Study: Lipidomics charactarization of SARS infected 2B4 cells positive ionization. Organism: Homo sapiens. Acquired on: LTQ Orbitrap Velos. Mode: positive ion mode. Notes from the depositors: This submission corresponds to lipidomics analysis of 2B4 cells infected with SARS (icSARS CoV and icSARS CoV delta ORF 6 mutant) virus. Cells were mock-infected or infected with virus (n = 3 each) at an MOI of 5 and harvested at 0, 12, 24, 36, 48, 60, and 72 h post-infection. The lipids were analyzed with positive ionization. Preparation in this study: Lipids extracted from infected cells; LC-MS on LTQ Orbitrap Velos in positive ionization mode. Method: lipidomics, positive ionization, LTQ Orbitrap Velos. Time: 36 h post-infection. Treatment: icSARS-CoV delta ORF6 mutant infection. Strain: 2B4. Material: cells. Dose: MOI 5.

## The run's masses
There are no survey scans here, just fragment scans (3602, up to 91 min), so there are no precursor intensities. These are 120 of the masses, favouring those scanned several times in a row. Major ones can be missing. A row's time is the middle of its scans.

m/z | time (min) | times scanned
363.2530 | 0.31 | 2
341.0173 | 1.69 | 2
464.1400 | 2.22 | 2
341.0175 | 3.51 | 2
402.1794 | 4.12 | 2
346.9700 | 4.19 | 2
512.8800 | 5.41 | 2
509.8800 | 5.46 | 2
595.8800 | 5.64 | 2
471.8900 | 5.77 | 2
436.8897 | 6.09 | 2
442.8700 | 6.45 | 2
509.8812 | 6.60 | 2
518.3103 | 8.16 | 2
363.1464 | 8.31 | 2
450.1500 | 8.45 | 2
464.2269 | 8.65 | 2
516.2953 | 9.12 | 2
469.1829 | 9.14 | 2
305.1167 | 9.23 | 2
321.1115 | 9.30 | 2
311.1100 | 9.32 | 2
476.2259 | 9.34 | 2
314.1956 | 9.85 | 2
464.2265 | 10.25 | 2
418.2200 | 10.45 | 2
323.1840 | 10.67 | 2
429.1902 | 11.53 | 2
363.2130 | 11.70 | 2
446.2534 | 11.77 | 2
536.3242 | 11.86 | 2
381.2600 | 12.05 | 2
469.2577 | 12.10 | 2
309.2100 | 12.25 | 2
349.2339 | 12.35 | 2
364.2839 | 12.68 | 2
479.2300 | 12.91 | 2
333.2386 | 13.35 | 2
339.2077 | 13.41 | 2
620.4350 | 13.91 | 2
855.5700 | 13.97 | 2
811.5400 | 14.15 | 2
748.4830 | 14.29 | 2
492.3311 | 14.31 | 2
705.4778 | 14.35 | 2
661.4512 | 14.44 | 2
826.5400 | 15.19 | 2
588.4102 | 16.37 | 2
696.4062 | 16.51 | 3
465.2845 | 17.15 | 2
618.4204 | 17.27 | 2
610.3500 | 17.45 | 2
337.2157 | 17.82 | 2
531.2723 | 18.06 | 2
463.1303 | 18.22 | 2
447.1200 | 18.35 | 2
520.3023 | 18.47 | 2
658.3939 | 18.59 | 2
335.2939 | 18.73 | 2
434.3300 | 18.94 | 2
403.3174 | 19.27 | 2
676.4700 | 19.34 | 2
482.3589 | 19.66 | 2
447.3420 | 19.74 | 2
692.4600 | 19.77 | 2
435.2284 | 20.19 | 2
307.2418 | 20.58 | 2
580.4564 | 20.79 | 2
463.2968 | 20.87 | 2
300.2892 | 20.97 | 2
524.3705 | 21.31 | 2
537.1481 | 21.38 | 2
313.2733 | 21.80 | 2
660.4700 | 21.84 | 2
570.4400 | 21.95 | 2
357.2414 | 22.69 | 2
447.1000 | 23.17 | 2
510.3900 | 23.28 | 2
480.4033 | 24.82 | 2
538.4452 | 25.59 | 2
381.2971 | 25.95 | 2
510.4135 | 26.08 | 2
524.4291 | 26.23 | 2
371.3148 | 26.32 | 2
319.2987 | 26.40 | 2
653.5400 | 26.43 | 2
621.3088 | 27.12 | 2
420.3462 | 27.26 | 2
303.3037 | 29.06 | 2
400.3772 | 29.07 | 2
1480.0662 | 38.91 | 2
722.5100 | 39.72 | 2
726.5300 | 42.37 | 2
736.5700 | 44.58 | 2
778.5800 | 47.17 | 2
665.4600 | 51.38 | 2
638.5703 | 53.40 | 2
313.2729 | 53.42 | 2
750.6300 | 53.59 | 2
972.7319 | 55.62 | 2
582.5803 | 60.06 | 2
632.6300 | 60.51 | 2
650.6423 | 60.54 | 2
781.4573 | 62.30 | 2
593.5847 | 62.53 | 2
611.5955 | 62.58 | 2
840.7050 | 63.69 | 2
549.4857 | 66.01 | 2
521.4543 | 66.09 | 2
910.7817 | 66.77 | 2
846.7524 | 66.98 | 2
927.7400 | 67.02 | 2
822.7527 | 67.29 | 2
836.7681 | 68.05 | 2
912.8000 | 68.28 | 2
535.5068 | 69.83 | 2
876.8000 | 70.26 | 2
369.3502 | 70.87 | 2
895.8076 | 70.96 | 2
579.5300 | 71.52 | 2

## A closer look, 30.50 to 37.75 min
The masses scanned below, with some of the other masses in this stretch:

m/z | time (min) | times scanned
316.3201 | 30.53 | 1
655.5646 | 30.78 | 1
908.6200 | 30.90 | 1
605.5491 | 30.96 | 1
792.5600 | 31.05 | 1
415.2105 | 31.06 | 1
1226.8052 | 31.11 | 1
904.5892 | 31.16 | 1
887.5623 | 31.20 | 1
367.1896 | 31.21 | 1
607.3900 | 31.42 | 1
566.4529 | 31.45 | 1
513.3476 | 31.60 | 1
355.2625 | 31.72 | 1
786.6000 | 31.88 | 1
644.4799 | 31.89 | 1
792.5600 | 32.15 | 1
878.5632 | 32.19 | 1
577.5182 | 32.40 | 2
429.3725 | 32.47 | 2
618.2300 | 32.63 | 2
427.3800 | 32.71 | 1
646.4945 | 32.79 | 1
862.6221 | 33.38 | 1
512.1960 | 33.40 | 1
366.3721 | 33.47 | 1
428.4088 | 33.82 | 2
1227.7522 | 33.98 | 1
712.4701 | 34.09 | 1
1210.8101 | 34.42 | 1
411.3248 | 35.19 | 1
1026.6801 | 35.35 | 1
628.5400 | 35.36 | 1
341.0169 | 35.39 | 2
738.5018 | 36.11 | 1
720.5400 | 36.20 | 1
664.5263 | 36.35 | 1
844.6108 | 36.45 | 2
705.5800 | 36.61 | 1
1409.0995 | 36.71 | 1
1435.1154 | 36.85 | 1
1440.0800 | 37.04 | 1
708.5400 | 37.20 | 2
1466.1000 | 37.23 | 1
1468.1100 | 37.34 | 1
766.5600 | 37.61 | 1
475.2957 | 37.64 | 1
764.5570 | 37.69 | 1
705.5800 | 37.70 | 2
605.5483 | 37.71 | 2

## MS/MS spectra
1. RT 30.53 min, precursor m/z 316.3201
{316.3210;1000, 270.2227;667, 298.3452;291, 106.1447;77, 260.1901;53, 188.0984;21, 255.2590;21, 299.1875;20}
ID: Ion formula probably C19H42NO2+.

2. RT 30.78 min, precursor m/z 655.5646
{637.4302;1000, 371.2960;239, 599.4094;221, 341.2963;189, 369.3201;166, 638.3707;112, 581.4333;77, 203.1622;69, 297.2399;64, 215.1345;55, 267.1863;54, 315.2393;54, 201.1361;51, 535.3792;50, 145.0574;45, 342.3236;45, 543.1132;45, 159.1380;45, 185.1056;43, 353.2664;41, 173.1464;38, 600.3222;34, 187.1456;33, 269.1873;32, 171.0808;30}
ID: Ion formula C43H75O4+; adduct and structure open. A better scan would help confirm this. Some main peaks are unassigned, so the spectrum may be mixed.

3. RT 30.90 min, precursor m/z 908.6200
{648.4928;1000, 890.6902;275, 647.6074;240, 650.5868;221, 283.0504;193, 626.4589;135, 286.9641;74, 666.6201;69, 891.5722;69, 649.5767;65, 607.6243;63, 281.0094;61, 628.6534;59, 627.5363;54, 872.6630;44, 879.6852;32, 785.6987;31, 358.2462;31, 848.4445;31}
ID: Ion formula probably C47H91NO13P+. Estimated probability 0.58.
Assigned peaks: 283.0504: C16H12O3P+; 647.6074: C39H84O4P+; 648.4928: C35H71NO7P+; 649.5767: C41H77O5+; 666.6201: C45H80NO2+

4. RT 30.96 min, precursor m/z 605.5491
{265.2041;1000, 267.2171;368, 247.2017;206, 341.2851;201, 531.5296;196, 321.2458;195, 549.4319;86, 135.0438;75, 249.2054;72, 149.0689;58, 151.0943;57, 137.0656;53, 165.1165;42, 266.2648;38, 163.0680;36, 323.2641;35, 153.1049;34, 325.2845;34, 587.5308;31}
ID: Ion formula probably C39H73O4+. A better scan would help confirm this.

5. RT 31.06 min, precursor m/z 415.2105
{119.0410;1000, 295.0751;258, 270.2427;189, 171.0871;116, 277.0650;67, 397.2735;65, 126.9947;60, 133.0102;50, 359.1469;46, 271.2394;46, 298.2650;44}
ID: Ion formula probably C24H31O6+. A better scan would help confirm this. Some main peaks are unassigned, so the spectrum may be mixed.

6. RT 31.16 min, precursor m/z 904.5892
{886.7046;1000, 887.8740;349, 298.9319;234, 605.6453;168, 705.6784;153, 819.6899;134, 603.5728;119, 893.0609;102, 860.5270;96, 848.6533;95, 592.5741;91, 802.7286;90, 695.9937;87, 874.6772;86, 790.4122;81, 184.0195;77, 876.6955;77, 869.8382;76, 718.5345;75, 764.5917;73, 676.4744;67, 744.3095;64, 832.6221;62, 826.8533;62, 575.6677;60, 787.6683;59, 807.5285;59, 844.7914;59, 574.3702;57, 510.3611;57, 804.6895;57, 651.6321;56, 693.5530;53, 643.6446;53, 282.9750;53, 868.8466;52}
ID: Ion formula probably C47H87NO13P+. Some main peaks are unassigned, so the spectrum may be mixed.

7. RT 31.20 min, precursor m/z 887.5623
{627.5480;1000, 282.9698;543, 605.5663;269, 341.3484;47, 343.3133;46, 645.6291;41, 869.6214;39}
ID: Tentatively the lipid PI 38:4 (C47H83O13P, [M+H]+). A better scan would help confirm this. Estimated probability 0.66.
Assigned peaks: 605.5663: C43H73O+

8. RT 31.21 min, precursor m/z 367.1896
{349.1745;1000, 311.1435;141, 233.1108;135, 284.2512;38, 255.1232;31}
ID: Ion formula C23H27O4+; adduct and structure open. A better scan would help confirm this.

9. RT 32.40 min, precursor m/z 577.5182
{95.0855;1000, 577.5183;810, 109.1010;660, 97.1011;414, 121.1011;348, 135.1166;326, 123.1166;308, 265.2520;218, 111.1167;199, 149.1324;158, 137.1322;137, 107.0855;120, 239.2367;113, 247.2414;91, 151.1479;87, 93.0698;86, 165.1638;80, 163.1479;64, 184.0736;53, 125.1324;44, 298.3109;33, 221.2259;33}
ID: Ion formula C37H69O4+; adduct and structure open. Estimated probability 1.00. Likely class: Glycerolipids.
Assigned peaks: 93.0698: C7H9+; 95.0855: C7H11+; 97.1011: C7H13+; 107.0855: C8H11+; 109.1010: C8H13+; 111.1167: C8H15+; 121.1011: C9H13+; 123.1166: C9H15+; 125.1324: C9H17+; 135.1166: C10H15+; 137.1322: C10H17+; 149.1324: C11H17+; 151.1479: C11H19+; 163.1479: C12H19+; 165.1638: C12H21+; 239.2367: C16H31O+; 247.2414: C18H31+; 265.2520: C18H33O+; 577.5183: C37H69O4+ (precursor)

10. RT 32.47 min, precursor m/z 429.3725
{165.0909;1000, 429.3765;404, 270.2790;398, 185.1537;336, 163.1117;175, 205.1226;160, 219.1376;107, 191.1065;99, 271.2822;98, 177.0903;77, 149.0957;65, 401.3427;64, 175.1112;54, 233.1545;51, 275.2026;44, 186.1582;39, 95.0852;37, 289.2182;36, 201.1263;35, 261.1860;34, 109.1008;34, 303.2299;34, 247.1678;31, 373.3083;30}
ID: Ion formula probably C29H49O2+. Estimated probability 0.55.
Assigned peaks: 149.0957: C10H13O+; 163.1117: C11H15O+; 165.0909: C10H13O2+; 175.1112: C12H15O+; 177.0903: C11H13O2+; 185.1537: C11H21O2+; 191.1065: C12H15O2+; 205.1226: C13H17O2+; 219.1376: C14H19O2+; 233.1545: C15H21O2+ (C14H28 lost); 401.3427: C27H45O2+ (C2H4 lost); 429.3765: C29H49O2+ (precursor)
Possible structures for C29H48O2 [M+H]+ (probability): 0.29 Cc1c(C)c2c(c(C)c1O)C=CC(C)(CCCC(C)CCCC(C)CCCC(C)C)O2; 0.05 C=C(C)C(CCC(C)CCCC(C)C)CCC1(C)CCc2c(C)c(O)c(C)c(C)c2O1; 0.04 Cc1c(C)c2c(c(C)c1O)CCC(C)(CCCC(C)CCCC(C)CCC1CC1C)O2; 0.62 other

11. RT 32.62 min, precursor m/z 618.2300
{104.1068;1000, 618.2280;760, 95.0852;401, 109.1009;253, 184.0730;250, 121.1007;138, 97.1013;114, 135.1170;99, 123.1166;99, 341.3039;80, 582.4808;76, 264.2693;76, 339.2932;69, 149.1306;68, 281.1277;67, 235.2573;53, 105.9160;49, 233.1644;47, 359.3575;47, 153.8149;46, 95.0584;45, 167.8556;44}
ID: By mass alone: 135.1170 C10H15+, 123.1166 C9H15+, 121.1007 C9H13+, 109.1009 C8H13+, 104.1068 C5H14NO+, 97.1013 C7H13+, 95.0852 C7H11+. Commonly read as 104.1068 (choline), though other structures fit.

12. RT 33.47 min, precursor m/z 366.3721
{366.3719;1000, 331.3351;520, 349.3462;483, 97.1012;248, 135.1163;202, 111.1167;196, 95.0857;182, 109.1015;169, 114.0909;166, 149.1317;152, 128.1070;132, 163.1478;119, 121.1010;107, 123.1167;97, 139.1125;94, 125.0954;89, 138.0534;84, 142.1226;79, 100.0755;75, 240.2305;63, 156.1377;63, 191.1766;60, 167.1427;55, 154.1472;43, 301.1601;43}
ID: C24H48NO+; most likely C24H47NO as [M+H]+. No structure assigned. Estimated probability 0.94. Likely class: Fatty Acyls.
Assigned peaks: 95.0857: C7H11+; 97.1012: C7H13+; 100.0755: C5H10NO+; 109.1015: C8H13+; 111.1167: C8H15+; 114.0909: C6H12NO+; 121.1010: C9H13+; 123.1167: C9H15+; 125.0954: C8H13O+; 128.1070: C7H14NO+; 135.1163: C10H15+; 139.1125: C9H15O+; 142.1226: C8H16NO+; 149.1317: C11H17+; 156.1377: C9H18NO+; 163.1478: C12H19+; 167.1427: C11H19O+ (C13H29N lost); 331.3351: C24H43+ (H2O + NH3 lost); 349.3462: C24H45O+ (NH3 lost); 366.3719: C24H48NO+ (precursor)

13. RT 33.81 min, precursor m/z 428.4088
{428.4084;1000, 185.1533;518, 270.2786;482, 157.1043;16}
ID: Ion formula C26H54NO3+; adduct and structure open. Estimated probability 0.92.
Assigned peaks: 185.1533: C11H21O2+; 270.2786: C17H36NO+ (C9H18O2 lost); 428.4084: C26H54NO3+ (precursor)

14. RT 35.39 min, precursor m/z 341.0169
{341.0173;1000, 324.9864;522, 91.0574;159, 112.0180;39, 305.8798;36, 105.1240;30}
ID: Ranked ion formulas (unconfirmed): C14H14ClN2O2S2+, score 0.73. Top candidate: [M+H]+ of C14H13ClN2O2S2.

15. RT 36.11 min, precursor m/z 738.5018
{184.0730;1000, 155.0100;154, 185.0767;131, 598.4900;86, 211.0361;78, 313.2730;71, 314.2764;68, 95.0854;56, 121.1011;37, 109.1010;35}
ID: Ion formula C41H73NO8P+; adduct and structure open. Estimated probability 0.99.
Assigned peaks: 95.0854: C7H11+; 155.0100: C3H8O5P+; 184.0730: C5H15NO4P+; 211.0361: C6H12O6P+; 313.2730: C19H37O3+

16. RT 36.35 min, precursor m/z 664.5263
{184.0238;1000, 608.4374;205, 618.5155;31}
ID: Ion formula probably C36H75NO7P+.

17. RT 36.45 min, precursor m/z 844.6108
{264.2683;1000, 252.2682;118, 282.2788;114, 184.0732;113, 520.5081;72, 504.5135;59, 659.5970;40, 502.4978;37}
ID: C46H86NO12+; most likely C46H87NO13 as [M+H-H2O]+. No structure assigned. Estimated probability 0.98.
Assigned peaks: 252.2682: C17H34N+; 264.2683: C18H34N+; 282.2788: C18H36NO+; 504.5135: C34H66NO+; 520.5081: C34H66NO2+; 659.5970: C43H79O4+ (C3H7NO8 lost)

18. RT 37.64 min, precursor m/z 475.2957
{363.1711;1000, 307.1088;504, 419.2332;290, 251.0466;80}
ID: C28H44O4P+; most likely C28H43O4P as [M+H]+. No structure assigned. Estimated probability 0.99. Likely class: Organic phosphoric acids and derivatives.
Assigned peaks: 251.0466: C12H12O4P+; 307.1088: C16H20O4P+ (C12H24 lost); 363.1711: C20H28O4P+ (C8H16 lost); 419.2332: C24H36O4P+ (C4H8 lost)
Possible structures for C28H43O4P [M+H]+ (probability): 0.36 bis(2,4-ditert-butylphenyl) hydrogen phosphate, CC(C)(C)c1ccc(OP(=O)(O)Oc2ccc(C(C)(C)C)cc2C(C)(C)C)c(C(C)(C)C)c1; 0.64 other

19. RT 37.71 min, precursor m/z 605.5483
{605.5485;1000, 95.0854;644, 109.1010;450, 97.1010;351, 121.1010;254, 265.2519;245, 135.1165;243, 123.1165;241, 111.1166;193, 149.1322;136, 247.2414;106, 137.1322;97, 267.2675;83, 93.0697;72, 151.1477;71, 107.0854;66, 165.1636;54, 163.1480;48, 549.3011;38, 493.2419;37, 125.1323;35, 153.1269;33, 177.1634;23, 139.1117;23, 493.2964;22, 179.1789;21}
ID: C39H73O4+; most likely C39H74O5 as [M+H-H2O]+. No structure assigned. Estimated probability 0.95.
Assigned peaks: 93.0697: C7H9+; 95.0854: C7H11+; 97.1010: C7H13+; 107.0854: C8H11+; 109.1010: C8H13+; 111.1166: C8H15+; 121.1010: C9H13+; 123.1165: C9H15+; 125.1323: C9H17+; 135.1165: C10H15+; 137.1322: C10H17+; 149.1322: C11H17+; 151.1477: C11H19+; 153.1269: C10H17O+; 163.1480: C12H19+; 165.1636: C12H21+; 247.2414: C18H31+; 265.2519: C18H33O+; 267.2675: C18H35O+; 605.5485: C39H73O4+ (precursor)

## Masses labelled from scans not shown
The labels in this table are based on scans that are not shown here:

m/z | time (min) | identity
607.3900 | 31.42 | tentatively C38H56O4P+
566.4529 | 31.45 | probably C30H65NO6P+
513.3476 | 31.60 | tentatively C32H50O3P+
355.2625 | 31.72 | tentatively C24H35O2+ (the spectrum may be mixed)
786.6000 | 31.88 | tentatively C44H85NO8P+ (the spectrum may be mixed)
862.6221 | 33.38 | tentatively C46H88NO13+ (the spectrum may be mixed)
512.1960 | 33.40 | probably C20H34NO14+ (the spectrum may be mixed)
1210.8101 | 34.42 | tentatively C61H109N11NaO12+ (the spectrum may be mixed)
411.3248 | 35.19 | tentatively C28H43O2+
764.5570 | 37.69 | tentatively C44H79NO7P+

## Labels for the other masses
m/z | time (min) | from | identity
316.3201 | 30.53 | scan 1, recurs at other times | tentatively C19H42NO2+ (perhaps background, or a peak's tail)
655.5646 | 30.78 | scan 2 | probably C43H75O4+ (the spectrum may be mixed)
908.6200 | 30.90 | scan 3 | tentatively C47H91NO13P+
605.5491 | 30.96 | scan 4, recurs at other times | tentatively C39H73O4+ (perhaps background, or a peak's tail)
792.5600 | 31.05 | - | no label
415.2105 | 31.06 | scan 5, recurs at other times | tentatively C24H31O6+ (the spectrum may be mixed) (perhaps background, or a peak's tail)
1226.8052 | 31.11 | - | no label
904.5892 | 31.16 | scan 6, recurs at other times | tentatively C47H87NO13P+ (the spectrum may be mixed) (perhaps background, or a peak's tail)
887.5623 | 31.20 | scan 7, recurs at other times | tentatively PI 38:4, C47H83O13P [M+H]+ (perhaps background, or a peak's tail)
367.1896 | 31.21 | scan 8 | probably C23H27O4+
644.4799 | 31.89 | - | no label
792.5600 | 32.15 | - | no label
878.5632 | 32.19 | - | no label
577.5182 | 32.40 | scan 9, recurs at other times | C37H69O4+ (perhaps background, or a peak's tail)
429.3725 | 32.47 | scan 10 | tentatively C29H49O2+
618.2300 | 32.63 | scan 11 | no label
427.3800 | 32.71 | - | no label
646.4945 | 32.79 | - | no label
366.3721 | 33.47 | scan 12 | probably C24H47NO [M+H]+
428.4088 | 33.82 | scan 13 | C26H54NO3+
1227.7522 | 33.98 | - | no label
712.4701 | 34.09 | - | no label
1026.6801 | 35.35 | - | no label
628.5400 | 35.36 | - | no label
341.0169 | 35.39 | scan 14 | no label
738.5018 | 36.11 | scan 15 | C41H73NO8P+
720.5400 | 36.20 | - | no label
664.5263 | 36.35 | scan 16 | tentatively C36H75NO7P+
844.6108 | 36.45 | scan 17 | probably C46H87NO13 [M+H-H2O]+
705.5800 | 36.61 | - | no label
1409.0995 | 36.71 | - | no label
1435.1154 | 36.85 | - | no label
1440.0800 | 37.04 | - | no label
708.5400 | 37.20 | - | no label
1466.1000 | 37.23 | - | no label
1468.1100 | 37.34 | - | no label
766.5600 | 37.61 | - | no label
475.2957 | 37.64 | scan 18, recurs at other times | probably C28H43O4P [M+H]+ (perhaps background, or a peak's tail)
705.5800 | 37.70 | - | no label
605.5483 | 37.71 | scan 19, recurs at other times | probably C39H74O5 [M+H-H2O]+ (perhaps background, or a peak's tail)